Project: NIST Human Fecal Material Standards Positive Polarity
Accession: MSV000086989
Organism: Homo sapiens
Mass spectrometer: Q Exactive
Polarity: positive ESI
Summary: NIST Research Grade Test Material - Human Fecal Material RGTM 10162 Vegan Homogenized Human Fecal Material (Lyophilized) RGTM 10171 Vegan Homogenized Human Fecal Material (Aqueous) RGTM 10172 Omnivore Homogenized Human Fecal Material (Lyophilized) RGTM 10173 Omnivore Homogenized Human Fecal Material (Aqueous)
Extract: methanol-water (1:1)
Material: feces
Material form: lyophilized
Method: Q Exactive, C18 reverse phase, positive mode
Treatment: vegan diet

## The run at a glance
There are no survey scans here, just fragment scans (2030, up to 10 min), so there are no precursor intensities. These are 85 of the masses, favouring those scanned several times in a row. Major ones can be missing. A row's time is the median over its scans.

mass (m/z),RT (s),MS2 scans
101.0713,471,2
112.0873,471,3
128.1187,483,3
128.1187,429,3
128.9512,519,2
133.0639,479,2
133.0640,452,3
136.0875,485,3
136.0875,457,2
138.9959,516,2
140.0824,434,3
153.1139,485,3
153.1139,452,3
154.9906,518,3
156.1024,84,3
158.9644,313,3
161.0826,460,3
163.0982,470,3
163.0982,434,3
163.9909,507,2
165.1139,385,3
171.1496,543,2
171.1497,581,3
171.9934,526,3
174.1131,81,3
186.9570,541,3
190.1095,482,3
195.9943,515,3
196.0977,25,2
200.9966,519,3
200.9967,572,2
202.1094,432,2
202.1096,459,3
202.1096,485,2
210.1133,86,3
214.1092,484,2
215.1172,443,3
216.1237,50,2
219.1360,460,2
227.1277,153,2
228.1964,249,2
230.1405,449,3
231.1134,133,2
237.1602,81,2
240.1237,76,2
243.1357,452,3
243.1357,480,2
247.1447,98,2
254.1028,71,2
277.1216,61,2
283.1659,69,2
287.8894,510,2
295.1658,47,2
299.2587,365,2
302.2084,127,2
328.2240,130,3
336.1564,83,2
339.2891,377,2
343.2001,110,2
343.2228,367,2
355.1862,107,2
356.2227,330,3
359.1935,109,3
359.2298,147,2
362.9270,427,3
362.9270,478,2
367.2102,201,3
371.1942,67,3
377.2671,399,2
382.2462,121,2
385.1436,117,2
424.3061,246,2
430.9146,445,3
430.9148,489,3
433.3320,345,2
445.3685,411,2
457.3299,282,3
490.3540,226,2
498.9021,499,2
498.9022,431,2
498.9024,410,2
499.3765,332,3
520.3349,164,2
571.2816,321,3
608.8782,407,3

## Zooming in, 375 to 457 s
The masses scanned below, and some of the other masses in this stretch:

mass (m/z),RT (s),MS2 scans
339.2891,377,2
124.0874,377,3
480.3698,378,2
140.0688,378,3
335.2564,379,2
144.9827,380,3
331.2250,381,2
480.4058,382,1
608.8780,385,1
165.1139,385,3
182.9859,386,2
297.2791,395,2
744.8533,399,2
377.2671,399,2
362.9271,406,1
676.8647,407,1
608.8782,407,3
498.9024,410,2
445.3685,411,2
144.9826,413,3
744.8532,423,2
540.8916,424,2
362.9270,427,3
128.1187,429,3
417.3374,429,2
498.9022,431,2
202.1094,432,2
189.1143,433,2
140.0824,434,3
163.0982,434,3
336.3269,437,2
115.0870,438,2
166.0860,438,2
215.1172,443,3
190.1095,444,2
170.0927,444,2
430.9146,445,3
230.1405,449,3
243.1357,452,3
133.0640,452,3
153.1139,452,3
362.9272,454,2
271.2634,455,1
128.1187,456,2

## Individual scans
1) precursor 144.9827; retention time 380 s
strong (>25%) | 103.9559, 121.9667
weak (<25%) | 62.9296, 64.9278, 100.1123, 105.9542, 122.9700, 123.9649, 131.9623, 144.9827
Reads as inorganic or metal-containing ion. Estimated probability 0.80.

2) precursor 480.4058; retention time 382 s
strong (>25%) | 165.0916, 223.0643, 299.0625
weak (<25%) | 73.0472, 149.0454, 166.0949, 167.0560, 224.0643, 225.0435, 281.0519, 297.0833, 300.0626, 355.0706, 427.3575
Low-mass fragments fit 165.0916 C10H13O2+, 149.0454 C5H9O5+.

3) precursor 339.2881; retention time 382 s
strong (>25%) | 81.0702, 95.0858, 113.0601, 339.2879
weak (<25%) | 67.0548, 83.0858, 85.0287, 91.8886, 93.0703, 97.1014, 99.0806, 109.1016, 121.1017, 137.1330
Low-mass fragments fit 137.1330 C10H17+, 121.1017 C9H13+, 113.0601 C6H9O2+, 109.1016 C8H13+, 99.0806 C6H11O+, 97.1014 C7H13+, 95.0858 C7H11+, 93.0703 C7H9+, 85.0287 C4H5O2+, 83.0858 C6H11+, 81.0702 C6H9+, 67.0548 C5H7+.

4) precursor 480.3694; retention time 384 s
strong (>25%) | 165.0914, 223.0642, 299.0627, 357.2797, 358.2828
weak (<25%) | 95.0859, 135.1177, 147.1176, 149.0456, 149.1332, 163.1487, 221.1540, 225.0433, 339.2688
Best ion formula, uncertain: C28H50NO5+. Some main peaks are unassigned, so the spectrum may be mixed.

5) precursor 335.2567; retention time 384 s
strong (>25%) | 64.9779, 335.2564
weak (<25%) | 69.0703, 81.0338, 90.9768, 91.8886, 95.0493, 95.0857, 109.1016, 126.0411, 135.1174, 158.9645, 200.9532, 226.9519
Best ion formula, uncertain: C19H36NaO3+. Some main peaks are unassigned, so the spectrum may be mixed.

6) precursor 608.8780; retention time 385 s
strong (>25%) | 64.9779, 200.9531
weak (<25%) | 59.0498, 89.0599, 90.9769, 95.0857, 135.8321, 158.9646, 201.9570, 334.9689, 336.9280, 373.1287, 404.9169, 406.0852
Reads as inorganic or metal-containing ion. Estimated probability 0.80.

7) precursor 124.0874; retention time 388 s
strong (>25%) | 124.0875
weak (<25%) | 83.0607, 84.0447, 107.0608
Composition C6H10N3+; not identified further.

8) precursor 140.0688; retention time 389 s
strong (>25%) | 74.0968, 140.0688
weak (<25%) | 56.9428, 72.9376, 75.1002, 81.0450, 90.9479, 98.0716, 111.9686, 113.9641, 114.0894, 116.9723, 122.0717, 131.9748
Low-mass fragments fit 98.0716 C4H8N3+.

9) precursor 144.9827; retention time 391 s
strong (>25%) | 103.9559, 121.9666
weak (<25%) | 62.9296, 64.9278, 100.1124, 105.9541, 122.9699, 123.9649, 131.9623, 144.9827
Reads as inorganic or metal-containing ion. Estimated probability 0.80.

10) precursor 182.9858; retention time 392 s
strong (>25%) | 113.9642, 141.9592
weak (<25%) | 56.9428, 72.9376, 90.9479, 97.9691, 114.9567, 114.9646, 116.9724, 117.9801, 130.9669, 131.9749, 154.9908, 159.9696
Reads as inorganic or metal-containing ion. Estimated probability 0.80.

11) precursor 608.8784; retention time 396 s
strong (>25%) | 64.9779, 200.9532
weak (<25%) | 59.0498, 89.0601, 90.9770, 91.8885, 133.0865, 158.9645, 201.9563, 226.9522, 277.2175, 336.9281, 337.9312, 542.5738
Reads as inorganic or metal-containing ion. Estimated probability 0.80.

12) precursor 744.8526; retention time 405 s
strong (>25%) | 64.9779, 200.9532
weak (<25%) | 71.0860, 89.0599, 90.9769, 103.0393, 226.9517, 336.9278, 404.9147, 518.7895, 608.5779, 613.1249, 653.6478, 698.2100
Low-mass fragments fit 103.0393 C4H7O3+, 71.0860 C5H11+.

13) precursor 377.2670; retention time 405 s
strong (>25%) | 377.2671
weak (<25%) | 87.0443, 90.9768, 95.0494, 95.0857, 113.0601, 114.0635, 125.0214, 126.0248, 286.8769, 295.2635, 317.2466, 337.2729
[M+Na]+ of C21H38O4; a weak lead is Persenone B, CCCCCCCCCCCCCC=CC(=O)CC(O)COC(C)=O or something close to it. Estimated probability 0.55.
Peak assignments:
  87.0443 C4H7O2+
  113.0601 C6H9O2+
  125.0214 C4H6NaO3+
  295.2635 C19H35O2+ (C2H3NaO2 lost)
  377.2671 precursor

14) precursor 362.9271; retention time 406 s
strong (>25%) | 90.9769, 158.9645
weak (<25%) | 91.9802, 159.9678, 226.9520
Reads as salt cluster ion. Estimated probability 0.94.

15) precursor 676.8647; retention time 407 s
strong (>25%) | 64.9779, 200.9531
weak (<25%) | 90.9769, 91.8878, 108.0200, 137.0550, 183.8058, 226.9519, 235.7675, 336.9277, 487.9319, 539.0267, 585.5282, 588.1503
Reads as inorganic or metal-containing ion. Estimated probability 0.80.

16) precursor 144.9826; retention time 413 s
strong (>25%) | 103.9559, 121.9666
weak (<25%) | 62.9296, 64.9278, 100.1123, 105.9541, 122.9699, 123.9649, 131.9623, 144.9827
Reads as inorganic or metal-containing ion. Estimated probability 0.80.

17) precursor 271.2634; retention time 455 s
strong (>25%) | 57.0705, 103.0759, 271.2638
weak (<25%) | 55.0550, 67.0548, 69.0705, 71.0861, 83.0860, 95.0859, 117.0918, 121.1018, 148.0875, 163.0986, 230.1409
Likely formula C17H34O2 ([M+H]+, ion C17H35O2+). Estimated probability 0.86.
Peak assignments:
  55.0550 C4H7+
  57.0705 C4H9+
  67.0548 C5H7+
  69.0705 C5H9+
  71.0861 C5H11+
  83.0860 C6H11+ (C11H24O2 lost)
  95.0859 C7H11+
  103.0759 C5H11O2+ (C12H24 lost)
  117.0918 C6H13O2+ (C11H22 lost)
  121.1018 C9H13+
  271.2638 precursor

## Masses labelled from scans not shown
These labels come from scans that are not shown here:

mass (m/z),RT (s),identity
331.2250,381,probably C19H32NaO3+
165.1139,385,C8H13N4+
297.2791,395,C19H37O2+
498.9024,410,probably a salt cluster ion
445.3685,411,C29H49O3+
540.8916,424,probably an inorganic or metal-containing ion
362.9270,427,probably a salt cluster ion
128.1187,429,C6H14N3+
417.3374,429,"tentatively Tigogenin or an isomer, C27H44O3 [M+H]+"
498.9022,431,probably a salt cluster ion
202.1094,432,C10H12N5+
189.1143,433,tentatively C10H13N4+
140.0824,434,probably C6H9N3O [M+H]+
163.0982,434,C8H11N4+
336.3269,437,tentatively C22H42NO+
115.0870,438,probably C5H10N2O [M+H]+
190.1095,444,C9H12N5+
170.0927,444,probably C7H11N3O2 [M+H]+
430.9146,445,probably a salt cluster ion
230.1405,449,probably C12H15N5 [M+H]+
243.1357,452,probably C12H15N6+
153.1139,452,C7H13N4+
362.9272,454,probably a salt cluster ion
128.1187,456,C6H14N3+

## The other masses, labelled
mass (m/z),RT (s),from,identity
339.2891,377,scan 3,unlabelled
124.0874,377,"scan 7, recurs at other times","probably C6H10N3+ (perhaps background, or a peak's tail)"
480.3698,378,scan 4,tentatively C28H50NO5+ (the spectrum may be mixed)
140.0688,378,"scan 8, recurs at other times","unlabelled (perhaps background, or a peak's tail)"
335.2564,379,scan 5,tentatively C19H36NaO3+ (the spectrum may be mixed)
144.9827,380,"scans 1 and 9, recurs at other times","probably an inorganic or metal-containing ion (perhaps background, or a peak's tail)"
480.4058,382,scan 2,unlabelled
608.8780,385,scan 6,probably an inorganic or metal-containing ion
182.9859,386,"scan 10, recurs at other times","probably an inorganic or metal-containing ion (perhaps background, or a peak's tail)"
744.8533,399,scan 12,unlabelled
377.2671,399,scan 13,"tentatively Persenone B or an isomer, C21H38O4 [M+Na]+"
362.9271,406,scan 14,probably a salt cluster ion
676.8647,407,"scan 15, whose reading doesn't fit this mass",unlabelled
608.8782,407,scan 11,probably an inorganic or metal-containing ion
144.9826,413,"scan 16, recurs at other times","probably an inorganic or metal-containing ion (perhaps background, or a peak's tail)"
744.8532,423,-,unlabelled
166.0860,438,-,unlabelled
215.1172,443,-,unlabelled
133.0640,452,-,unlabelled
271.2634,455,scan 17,probably C17H34O2 [M+H]+